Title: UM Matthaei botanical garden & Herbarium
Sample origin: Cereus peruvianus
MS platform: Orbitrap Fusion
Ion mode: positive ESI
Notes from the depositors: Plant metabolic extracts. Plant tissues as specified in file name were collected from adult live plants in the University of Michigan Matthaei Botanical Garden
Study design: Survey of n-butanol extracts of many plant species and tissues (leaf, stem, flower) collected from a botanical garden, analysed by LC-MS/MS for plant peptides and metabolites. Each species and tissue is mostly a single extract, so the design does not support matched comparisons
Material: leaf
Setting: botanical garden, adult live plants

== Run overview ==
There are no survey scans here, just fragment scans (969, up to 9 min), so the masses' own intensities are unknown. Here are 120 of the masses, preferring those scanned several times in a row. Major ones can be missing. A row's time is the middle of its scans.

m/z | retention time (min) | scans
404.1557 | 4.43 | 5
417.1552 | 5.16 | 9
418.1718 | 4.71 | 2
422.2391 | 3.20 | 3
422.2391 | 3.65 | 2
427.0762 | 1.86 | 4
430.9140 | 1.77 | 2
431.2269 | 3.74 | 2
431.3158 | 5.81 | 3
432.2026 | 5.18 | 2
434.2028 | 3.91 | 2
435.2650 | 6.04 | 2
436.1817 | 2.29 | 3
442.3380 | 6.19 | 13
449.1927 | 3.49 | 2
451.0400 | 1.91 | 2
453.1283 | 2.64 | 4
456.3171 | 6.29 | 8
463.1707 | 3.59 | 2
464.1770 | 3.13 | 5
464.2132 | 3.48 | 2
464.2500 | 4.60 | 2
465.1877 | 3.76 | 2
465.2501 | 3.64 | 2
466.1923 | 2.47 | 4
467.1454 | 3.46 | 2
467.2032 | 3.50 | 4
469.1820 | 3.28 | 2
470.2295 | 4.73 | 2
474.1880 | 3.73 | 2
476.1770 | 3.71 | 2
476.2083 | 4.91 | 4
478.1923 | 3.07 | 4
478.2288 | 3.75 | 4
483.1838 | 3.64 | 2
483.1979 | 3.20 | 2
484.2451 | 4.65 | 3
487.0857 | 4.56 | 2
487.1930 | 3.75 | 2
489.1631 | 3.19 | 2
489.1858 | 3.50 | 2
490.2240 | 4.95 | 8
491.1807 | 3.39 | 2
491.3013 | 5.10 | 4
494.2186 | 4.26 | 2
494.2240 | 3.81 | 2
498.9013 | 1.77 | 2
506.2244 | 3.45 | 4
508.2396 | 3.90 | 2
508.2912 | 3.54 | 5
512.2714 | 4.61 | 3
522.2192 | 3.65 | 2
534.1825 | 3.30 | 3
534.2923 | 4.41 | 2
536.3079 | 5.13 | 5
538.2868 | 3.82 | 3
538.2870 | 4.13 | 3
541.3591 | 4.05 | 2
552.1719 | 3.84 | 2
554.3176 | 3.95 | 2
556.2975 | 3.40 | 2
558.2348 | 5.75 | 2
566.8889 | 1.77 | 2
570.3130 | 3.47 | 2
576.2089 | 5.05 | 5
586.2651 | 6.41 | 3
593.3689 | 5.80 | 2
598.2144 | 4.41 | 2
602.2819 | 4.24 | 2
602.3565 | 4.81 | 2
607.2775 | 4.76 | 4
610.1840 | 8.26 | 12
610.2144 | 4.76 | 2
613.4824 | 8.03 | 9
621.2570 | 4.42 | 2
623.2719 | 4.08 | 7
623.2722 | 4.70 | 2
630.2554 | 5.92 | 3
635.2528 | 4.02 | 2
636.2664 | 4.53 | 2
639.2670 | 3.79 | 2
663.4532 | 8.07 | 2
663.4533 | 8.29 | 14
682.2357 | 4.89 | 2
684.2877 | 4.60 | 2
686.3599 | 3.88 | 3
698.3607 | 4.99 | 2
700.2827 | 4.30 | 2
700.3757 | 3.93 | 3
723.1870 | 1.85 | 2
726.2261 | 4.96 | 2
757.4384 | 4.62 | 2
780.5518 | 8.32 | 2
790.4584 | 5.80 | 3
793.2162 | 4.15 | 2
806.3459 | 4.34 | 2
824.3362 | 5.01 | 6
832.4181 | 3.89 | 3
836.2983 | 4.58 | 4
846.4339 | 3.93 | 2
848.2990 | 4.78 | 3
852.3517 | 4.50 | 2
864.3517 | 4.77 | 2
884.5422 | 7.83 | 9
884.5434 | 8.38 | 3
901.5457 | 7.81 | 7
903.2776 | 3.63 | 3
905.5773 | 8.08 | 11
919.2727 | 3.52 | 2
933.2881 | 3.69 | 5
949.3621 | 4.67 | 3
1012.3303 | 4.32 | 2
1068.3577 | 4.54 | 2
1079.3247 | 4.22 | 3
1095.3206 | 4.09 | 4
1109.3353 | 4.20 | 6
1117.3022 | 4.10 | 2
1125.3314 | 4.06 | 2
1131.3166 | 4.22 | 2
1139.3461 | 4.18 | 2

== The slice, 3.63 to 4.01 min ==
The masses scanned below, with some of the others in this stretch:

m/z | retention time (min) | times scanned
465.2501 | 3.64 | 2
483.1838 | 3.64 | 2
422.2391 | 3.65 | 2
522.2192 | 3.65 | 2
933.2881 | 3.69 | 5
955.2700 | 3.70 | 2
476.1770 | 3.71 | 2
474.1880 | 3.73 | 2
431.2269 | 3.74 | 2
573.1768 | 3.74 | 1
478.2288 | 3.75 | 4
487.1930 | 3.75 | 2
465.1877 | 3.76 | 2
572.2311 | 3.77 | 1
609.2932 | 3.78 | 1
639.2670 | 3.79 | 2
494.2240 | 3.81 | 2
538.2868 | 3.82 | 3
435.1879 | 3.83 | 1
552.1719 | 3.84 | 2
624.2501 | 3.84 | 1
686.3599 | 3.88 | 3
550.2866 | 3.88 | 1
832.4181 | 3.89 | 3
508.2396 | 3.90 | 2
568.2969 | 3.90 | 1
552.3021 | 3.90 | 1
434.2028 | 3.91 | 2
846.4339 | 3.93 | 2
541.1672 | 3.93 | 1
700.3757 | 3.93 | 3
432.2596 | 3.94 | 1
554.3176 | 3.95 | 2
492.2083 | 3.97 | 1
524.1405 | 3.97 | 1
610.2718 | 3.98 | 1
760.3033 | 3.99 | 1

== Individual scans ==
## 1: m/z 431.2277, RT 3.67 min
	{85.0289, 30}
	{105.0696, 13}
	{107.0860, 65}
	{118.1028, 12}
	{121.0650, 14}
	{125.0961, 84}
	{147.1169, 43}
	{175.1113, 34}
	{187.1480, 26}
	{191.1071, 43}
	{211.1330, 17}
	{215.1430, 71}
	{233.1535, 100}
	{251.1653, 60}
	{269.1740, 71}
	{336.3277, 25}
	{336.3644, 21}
Neutral losses: C6H10O5 to 269.1740, C6H12O6 to 251.1653. Tentative formulas, best first: C21H35O9+, score 0.89. If right, neutral C21H34O9, [M+H]+. If C21H35O9+: assigned ions: 269.1740 C15H25O4+, 251.1653 C15H23O3+, 233.1535 C15H21O2+, 215.1430 C15H19O+, 211.1330 C12H19O3+, 191.1071 C12H15O2+, 187.1480 C14H19+, 175.1113 C12H15O+, 147.1169 C11H15+, 125.0961 C8H13O+, 121.0650 C8H9O+, 107.0860 C8H11+, 105.0696 C8H9+, 85.0289 C4H5O2+. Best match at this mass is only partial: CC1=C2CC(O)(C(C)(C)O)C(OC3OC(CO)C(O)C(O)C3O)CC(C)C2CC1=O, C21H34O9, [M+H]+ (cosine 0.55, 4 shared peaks). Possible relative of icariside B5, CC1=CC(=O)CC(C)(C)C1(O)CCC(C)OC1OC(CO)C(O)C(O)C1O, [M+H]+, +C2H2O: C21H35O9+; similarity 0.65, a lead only.

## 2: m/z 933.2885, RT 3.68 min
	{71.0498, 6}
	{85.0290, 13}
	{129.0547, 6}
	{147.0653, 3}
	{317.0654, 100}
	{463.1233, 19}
Ion C40H53O25+, likely [M+H]+ of C40H52O25; structure open. Likely class: Flavonoids.
Annotated peaks:
  463.1233 C22H23O11+
  317.0654 C16H13O7+
  129.0547 C6H9O3+
  85.0290 C4H5O2+
  71.0498 C4H7O+
Possible structures for C40H52O25 [M+H]+ (probability):
  COc1cc(-c2oc3cc(OC4OC(C)C(O)C(O)C4O)cc(O)c3c(=O)c2OC2OC(COC3OC(CO)C(O)C(O)C3O)C(O)C(O)C2OC2OC(C)C(O)C(O)C2O)ccc1O (in silico) (4%)
  COc1cc(-c2oc3cc(OC4OC(C)C(O)C(O)C4O)cc(O)c3c(=O)c2OC2OC(COC3OC(C)C(O)C(O)C3O)C(O)C(O)C2OC2OC(CO)C(O)C(O)C2O)ccc1O (in silico) (4%)
  COc1cc(-c2oc3cc(OC4OC(CO)C(O)C(O)C4O)cc(O)c3c(=O)c2OC2OC(COC3OC(C)C(O)C(O)C3O)C(O)C(O)C2OC2OC(C)C(O)C(O)C2O)ccc1O (3%)
  none of these (89%)

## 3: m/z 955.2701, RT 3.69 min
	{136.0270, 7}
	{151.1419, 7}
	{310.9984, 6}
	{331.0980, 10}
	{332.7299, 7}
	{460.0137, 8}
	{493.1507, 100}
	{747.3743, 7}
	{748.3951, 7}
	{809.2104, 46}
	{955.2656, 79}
Appears at about the same time as scan 2, and together they fit one molecule, C40H52O25, as [M+H]+ there and [M+Na]+ here. The ion is then C40H52NaO25+.
Annotated peaks:
  955.2656 C40H52NaO25+ precursor
  809.2104 C34H42NaO21+
  331.0980 C21H15O4+

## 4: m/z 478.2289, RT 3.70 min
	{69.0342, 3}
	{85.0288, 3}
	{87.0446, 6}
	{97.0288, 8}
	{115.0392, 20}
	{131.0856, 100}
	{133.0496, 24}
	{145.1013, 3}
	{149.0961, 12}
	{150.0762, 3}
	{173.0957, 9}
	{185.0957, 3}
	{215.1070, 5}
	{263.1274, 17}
Ion C21H36NO11+, likely [M+NH4]+ of C21H32O11; structure open.
Annotated peaks:
  215.1070 C14H15O2+
  173.0957 C12H13O+
  149.0961 C10H13O+
  133.0496 C5H9O4+
  131.0856 C10H11+
  115.0392 C5H7O3+
  97.0288 C5H5O2+
  87.0446 C4H7O2+

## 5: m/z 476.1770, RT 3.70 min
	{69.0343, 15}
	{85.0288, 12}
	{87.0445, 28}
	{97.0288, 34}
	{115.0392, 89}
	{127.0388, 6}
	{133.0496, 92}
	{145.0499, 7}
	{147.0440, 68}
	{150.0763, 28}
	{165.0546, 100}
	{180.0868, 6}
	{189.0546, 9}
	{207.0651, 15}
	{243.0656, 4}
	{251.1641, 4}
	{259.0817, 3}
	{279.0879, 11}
Composition C20H30NO12+; not identified further.
Annotated peaks:
  279.0879 C14H15O6+
  251.1641 C15H23O3+
  243.0656 C14H11O4+
  207.0651 C11H11O4+
  189.0546 C11H9O3+
  180.0868 C6H14NO5+
  165.0546 C9H9O3+
  150.0763 C5H12NO4+
  147.0440 C9H7O2+
  145.0499 C6H9O4+
  133.0496 C5H9O4+
  127.0388 C6H7O3+
  115.0392 C5H7O3+
  97.0288 C5H5O2+
  87.0445 C4H7O2+
  85.0288 C4H5O2+
  69.0343 C4H5O+

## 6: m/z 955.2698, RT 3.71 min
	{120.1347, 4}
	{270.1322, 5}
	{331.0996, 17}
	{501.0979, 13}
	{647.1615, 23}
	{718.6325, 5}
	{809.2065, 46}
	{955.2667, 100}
Comes out with scan 2, and the two masses fit one molecule, C40H52O25, as [M+H]+ there and [M+Na]+ here. So this ion is probably C40H52NaO25+.
Annotated peaks:
  955.2667 C40H52NaO25+ precursor
  501.0979 C31H17O7+
  331.0996 C12H20NaO9+

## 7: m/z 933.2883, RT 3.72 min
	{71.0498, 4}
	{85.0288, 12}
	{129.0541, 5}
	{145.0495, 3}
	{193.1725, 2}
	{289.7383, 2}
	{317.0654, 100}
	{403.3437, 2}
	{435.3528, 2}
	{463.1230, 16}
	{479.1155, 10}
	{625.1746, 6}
Ion C40H53O25+, likely [M+H]+ of C40H52O25; structure open. Likely class: Flavonoids.
Annotated peaks:
  625.1746 C28H33O16+
  479.1155 C29H19O7+
  463.1230 C22H23O11+
  317.0654 C16H13O7+
  129.0541 C6H9O3+
  85.0288 C4H5O2+
  71.0498 C4H7O+
Possible structures for C40H52O25 [M+H]+ (probability):
  COc1cc(-c2oc3cc(OC4OC(CO)C(O)C(O)C4O)cc(O)c3c(=O)c2OC2OC(COC3OC(C)C(O)C(O)C3O)C(O)C(O)C2OC2OC(C)C(O)C(O)C2O)ccc1O (18%)
  none of these (82%)

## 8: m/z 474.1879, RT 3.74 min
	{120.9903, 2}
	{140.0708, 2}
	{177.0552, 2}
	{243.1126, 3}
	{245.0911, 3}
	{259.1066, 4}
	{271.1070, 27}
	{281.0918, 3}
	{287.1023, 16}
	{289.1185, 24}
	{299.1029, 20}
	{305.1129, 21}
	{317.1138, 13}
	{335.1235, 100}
Tentative formulas, best first: C23H28N3O8+, score 0.17.

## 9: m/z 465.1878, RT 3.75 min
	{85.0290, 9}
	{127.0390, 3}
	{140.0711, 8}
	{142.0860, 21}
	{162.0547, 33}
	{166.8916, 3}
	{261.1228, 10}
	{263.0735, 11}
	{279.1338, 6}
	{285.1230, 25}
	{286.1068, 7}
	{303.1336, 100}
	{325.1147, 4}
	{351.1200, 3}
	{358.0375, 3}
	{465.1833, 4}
Ion C22H29N2O9+, likely [M+H]+ of C22H28N2O9; structure open. A better scan would help confirm this.
Annotated peaks:
  465.1833 C22H29N2O9+ precursor
  303.1336 C16H19N2O4+
  286.1068 C16H16NO4+
  285.1230 C16H17N2O3+
  279.1338 C14H19N2O4+
  261.1228 C14H17N2O3+
  162.0547 C9H8NO2+
  142.0860 C7H12NO2+
  140.0711 C7H10NO2+
  85.0290 C4H5O2+

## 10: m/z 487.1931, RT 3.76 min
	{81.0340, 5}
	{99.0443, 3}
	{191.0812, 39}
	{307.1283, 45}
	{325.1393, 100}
Composition C21H31N2O11+; not identified further.
Annotated peaks:
  325.1393 C15H21N2O6+
  307.1283 C15H19N2O5+
  191.0812 C10H11N2O2+
  81.0340 C5H5O+

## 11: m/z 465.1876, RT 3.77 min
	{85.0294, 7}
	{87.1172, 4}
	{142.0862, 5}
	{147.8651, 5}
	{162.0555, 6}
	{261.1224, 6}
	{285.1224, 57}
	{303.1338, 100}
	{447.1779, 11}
Ion C22H29N2O9+, likely [M+H]+ of C22H28N2O9; structure open.
Annotated peaks:
  447.1779 C22H27N2O8+
  303.1338 C16H19N2O4+
  285.1224 C16H17N2O3+
  261.1224 C14H17N2O3+
  162.0555 C9H8NO2+
  142.0862 C7H12NO2+
  87.1172 C6H15+
  85.0294 C4H5O2+

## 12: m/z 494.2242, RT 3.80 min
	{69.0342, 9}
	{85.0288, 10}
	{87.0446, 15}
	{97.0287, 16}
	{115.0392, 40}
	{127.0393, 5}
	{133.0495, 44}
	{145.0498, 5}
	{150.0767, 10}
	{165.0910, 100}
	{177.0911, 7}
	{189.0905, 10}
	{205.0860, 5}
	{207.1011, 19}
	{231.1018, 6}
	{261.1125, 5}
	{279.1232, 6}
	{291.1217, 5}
Tentative composition C25H33N3NaO6+. Another ion of the same compound would help confirm this.
Annotated peaks:
  279.1232 C15H19O5+
  261.1125 C15H17O4+
  231.1018 C14H15O3+
  207.1011 C12H15O3+
  205.0860 C12H13O3+
  189.0905 C12H13O2+
  177.0911 C11H13O2+
  165.0910 C10H13O2+
  150.0767 C5H12NO4+
  145.0498 C6H9O4+
  133.0495 C5H9O4+
  127.0393 C6H7O3+
  115.0392 C5H7O3+
  97.0287 C5H5O2+
  87.0446 C4H7O2+
  85.0288 C4H5O2+
  69.0342 C4H5O+

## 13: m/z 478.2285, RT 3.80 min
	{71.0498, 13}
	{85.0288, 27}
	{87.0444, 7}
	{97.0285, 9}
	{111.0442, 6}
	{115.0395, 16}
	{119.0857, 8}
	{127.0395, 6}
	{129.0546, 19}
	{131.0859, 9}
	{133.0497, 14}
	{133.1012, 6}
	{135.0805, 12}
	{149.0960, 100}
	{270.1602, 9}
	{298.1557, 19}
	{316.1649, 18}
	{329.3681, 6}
Ion C21H36NO11+, likely [M+NH4]+ of C21H32O11; structure open.
Annotated peaks:
  298.1557 C19H22O3+•
  149.0960 C10H13O+
  135.0805 C9H11O+
  133.1012 C10H13+
  133.0497 C5H9O4+
  131.0859 C10H11+
  129.0546 C6H9O3+
  127.0395 C6H7O3+
  119.0857 C9H11+
  115.0395 C5H7O3+
  111.0442 C6H7O2+
  97.0285 C5H5O2+
  87.0444 C4H7O2+
  85.0288 C4H5O2+
  71.0498 C4H7O+
Possible structures for C21H32O11 [M+NH4]+ (probability):
  Patriridoside H, C=C1COC2(COC3OC(COC4OCC(O)(CO)C4O)C(O)C(O)C3O)C(C)=CCC12 (13%)
  CC(CO)c1ccc(COC2OC(COC3OCC(O)(CO)C3O)C(O)C(O)C2O)cc1 (in silico) (4%)
  none of these (83%)

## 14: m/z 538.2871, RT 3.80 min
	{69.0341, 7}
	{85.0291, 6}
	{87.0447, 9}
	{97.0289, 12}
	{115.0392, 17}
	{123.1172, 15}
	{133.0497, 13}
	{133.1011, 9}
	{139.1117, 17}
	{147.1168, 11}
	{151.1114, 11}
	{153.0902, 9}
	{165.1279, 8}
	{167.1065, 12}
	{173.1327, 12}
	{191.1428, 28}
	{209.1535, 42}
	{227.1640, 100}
Ion C24H44NO12+, likely [M+NH4]+ of C24H40O12; structure open.
Annotated peaks:
  227.1640 C13H23O3+
  209.1535 C13H21O2+
  191.1428 C13H19O+
  173.1327 C13H17+
  167.1065 C10H15O2+
  165.1279 C11H17O+
  153.0902 C9H13O2+
  151.1114 C10H15O+
  147.1168 C11H15+
  139.1117 C9H15O+
  133.1011 C10H13+
  133.0497 C5H9O4+
  123.1172 C9H15+
  115.0392 C5H7O3+
  97.0289 C5H5O2+
  87.0447 C4H7O2+
  85.0291 C4H5O2+
  69.0341 C4H5O+

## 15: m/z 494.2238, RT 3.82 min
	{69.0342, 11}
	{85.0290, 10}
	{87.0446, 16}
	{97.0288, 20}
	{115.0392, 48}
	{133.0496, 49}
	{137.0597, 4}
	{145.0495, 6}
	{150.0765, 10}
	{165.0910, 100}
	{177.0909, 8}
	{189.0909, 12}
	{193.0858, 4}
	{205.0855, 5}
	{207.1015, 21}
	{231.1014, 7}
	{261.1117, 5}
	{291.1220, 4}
Tentative composition C25H33N3NaO6+. Another ion of the same compound would help confirm this.
Annotated peaks:
  261.1117 C15H17O4+
  231.1014 C14H15O3+
  207.1015 C12H15O3+
  205.0855 C12H13O3+
  189.0909 C12H13O2+
  177.0909 C11H13O2+
  165.0910 C10H13O2+
  150.0765 C5H12NO4+
  145.0495 C6H9O4+
  137.0597 C8H9O2+
  133.0496 C5H9O4+
  115.0392 C5H7O3+
  97.0288 C5H5O2+
  87.0446 C4H7O2+
  85.0290 C4H5O2+
  69.0342 C4H5O+

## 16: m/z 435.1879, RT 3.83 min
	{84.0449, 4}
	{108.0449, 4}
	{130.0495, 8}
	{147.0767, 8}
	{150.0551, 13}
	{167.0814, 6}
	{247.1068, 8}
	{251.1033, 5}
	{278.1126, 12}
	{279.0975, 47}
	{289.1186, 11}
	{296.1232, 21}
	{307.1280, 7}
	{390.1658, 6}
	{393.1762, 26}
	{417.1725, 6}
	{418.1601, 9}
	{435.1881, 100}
Ion C20H27N4O7+, likely [M+H]+ of C20H26N4O7; structure open.
Annotated peaks:
  435.1881 C20H27N4O7+ precursor
  418.1601 C20H24N3O7+
  393.1762 C18H25N4O6+
  390.1658 C19H24N3O6+
  307.1280 C15H19N2O5+
  296.1232 C13H18N3O5+
  289.1186 C15H17N2O4+
  279.0975 C13H15N2O5+
  278.1126 C13H16N3O4+
  251.1033 C12H15N2O4+
  247.1068 C13H15N2O3+
  167.0814 C8H11N2O2+
  150.0551 C8H8NO2+
  147.0767 C5H11N2O3+
  130.0495 C5H8NO3+
  108.0449 C6H6NO+
  84.0449 C4H6NO+

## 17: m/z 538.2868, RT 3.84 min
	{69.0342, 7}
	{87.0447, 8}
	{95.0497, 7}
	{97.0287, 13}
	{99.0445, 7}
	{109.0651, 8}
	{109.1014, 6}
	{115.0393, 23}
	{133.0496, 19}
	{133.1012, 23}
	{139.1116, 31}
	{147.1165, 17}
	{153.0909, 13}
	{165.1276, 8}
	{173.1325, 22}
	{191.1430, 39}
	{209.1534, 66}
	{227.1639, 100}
Ion C24H44NO12+, likely [M+NH4]+ of C24H40O12; structure open.
Annotated peaks:
  227.1639 C13H23O3+
  209.1534 C13H21O2+
  191.1430 C13H19O+
  173.1325 C13H17+
  165.1276 C11H17O+
  153.0909 C9H13O2+
  147.1165 C11H15+
  139.1116 C9H15O+
  133.1012 C10H13+
  133.0496 C5H9O4+
  115.0393 C5H7O3+
  109.1014 C8H13+
  109.0651 C7H9O+
  99.0445 C5H7O2+
  97.0287 C5H5O2+
  95.0497 C6H7O+
  87.0447 C4H7O2+
  69.0342 C4H5O+

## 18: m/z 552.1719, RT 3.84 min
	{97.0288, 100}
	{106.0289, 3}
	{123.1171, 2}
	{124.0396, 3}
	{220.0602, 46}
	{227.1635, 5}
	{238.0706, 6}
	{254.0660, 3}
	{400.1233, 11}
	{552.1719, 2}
Composition C25H30NO13+; not identified further. Likely class: Organooxygen compounds.
Annotated peaks:
  552.1719 C25H30NO13+ precursor
  400.1233 C17H22NO10+
  238.0706 C11H12NO5+
  227.1635 C13H23O3+
  220.0602 C11H10NO4+
  97.0288 C5H5O2+

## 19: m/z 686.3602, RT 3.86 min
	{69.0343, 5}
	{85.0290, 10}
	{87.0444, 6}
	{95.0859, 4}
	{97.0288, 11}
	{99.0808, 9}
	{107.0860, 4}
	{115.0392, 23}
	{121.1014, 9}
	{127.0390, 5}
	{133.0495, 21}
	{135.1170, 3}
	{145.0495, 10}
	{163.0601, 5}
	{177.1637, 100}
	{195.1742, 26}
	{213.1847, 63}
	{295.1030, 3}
Ion C30H56NO16+, likely [M+NH4]+ of C30H52O16; structure open. Likely class: Prenol lipids.
Annotated peaks:
  213.1847 C13H25O2+
  195.1742 C13H23O+
  177.1637 C13H21+
  163.0601 C6H11O5+
  145.0495 C6H9O4+
  133.0495 C5H9O4+
  127.0390 C6H7O3+
  121.1014 C9H13+
  115.0392 C5H7O3+
  99.0808 C6H11O+
  97.0288 C5H5O2+
  87.0444 C4H7O2+
  85.0290 C4H5O2+
  69.0343 C4H5O+

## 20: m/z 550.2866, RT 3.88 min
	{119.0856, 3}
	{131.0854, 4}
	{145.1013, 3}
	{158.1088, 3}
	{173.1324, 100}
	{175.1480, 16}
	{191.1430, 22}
Ion C25H44NO12+, likely [M+NH4]+ of C25H40O12; structure open.
Annotated peaks:
  191.1430 C13H19O+
  175.1480 C13H19+
  173.1324 C13H17+
  131.0854 C10H11+

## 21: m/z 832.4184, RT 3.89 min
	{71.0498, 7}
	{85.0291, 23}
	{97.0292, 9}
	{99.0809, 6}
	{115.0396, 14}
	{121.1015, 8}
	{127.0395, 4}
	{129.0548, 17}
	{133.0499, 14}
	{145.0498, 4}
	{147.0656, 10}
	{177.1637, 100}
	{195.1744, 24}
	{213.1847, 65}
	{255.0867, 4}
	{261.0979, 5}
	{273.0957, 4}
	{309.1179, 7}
Low-mass fragments fit 129.0548 C6H9O3+, 121.1015 C9H13+, 115.0396 C5H7O3+, 99.0809 C6H11O+, 97.0292 C5H5O2+, 85.0291 C4H5O2+, 71.0498 C4H7O+.

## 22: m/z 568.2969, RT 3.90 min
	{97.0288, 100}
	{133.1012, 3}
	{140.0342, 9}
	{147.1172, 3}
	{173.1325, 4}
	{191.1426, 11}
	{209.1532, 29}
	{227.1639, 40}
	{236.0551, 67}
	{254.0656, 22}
Tentative composition C25H46NO13+.
Annotated peaks:
  254.0656 C11H12NO6+
  236.0551 C11H10NO5+
  227.1639 C13H23O3+
  209.1532 C13H21O2+
  191.1426 C13H19O+
  97.0288 C5H5O2+

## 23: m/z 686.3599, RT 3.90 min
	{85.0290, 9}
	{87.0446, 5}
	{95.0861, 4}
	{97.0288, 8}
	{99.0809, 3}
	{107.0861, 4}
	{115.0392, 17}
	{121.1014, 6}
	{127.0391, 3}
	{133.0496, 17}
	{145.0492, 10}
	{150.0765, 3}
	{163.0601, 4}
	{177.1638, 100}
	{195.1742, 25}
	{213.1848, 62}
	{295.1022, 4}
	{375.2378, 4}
Ion C30H56NO16+, likely [M+NH4]+ of C30H52O16; structure open. Likely class: Prenol lipids.
Annotated peaks:
  375.2378 C19H35O7+
  295.1022 C11H19O9+
  213.1848 C13H25O2+
  195.1742 C13H23O+
  177.1638 C13H21+
  163.0601 C6H11O5+
  145.0492 C6H9O4+
  133.0496 C5H9O4+
  121.1014 C9H13+
  115.0392 C5H7O3+
  107.0861 C8H11+
  97.0288 C5H5O2+
  95.0861 C7H11+
  87.0446 C4H7O2+
  85.0290 C4H5O2+

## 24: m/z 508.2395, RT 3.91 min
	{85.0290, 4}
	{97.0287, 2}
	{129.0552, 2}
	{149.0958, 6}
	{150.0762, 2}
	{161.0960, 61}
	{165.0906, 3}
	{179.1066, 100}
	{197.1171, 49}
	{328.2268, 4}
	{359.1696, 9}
Ion C22H38NO12+, likely [M+NH4]+ of C22H34O12; structure open.
Annotated peaks:
  359.1696 C17H27O8+
  197.1171 C11H17O3+
  179.1066 C11H15O2+
  161.0960 C11H13O+
  149.0958 C10H13O+
  85.0290 C4H5O2+

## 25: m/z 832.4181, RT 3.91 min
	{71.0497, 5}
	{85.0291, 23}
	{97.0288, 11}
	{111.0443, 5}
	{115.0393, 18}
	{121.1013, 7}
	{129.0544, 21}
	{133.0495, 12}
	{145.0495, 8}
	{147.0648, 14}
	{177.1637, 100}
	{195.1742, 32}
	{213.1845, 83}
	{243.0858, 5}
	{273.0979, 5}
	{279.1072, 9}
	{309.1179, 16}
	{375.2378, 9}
Low-mass fragments fit 121.1013 C9H13+, 115.0393 C5H7O3+, 111.0443 C6H7O2+, 97.0288 C5H5O2+, 85.0291 C4H5O2+, 71.0497 C4H7O+.

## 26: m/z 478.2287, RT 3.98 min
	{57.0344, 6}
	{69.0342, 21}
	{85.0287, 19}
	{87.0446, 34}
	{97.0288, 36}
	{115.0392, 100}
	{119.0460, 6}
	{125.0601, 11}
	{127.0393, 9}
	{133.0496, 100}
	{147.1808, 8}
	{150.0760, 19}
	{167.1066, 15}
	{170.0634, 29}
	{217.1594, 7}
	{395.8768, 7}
Ion C21H36NO11+, likely [M+NH4]+ of C21H32O11; structure open.
Annotated peaks:
  217.1594 C15H21O+
  167.1066 C10H15O2+
  150.0760 C5H12NO4+
  133.0496 C5H9O4+
  127.0393 C6H7O3+
  125.0601 C7H9O2+
  115.0392 C5H7O3+
  97.0288 C5H5O2+
  87.0446 C4H7O2+
  85.0287 C4H5O2+
  69.0342 C4H5O+
  57.0344 C3H5O+

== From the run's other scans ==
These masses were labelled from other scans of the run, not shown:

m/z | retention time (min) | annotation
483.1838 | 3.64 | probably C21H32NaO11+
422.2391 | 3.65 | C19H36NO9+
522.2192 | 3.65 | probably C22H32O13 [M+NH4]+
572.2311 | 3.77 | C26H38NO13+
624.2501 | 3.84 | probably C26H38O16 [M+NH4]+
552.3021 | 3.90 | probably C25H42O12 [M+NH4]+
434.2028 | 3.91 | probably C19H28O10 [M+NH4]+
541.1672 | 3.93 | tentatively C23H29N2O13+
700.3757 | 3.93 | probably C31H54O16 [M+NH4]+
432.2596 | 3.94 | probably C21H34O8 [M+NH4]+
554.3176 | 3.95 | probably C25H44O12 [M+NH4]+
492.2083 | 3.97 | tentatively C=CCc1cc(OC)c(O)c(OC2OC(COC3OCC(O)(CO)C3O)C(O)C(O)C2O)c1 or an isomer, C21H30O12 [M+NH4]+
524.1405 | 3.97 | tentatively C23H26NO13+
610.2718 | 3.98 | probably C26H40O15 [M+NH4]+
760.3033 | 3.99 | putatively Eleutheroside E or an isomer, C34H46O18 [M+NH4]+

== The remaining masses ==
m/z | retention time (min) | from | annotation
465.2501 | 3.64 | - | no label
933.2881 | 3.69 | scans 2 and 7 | probably C40H52O25 [M+H]+
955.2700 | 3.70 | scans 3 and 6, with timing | probably [M+Na]+ of the molecule that gives 933.2881 (C40H52O25)
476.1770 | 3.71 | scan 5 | C20H30NO12+
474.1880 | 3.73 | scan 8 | no label
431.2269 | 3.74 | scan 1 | no label
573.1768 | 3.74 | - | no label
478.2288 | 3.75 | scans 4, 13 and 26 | probably C21H32O11 [M+NH4]+
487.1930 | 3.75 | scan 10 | C21H31N2O11+
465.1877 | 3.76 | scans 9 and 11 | probably C22H28N2O9 [M+H]+
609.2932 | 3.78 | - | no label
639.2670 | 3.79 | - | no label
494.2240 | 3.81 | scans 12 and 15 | tentatively C25H33N3NaO6+
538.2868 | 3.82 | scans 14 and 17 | probably C24H40O12 [M+NH4]+
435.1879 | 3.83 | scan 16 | probably C20H26N4O7 [M+H]+
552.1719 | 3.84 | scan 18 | C25H30NO13+
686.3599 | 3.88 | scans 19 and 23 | probably C30H52O16 [M+NH4]+
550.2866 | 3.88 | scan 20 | probably C25H40O12 [M+NH4]+
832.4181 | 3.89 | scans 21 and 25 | no label
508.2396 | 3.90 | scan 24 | probably C22H34O12 [M+NH4]+
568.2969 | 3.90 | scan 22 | tentatively C25H46NO13+
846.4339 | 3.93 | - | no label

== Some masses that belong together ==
- At 3.69 min, 2 masses probably come from one molecule, C40H52O25: 933.2881 [M+H]+ and 955.2700 [M+Na]+.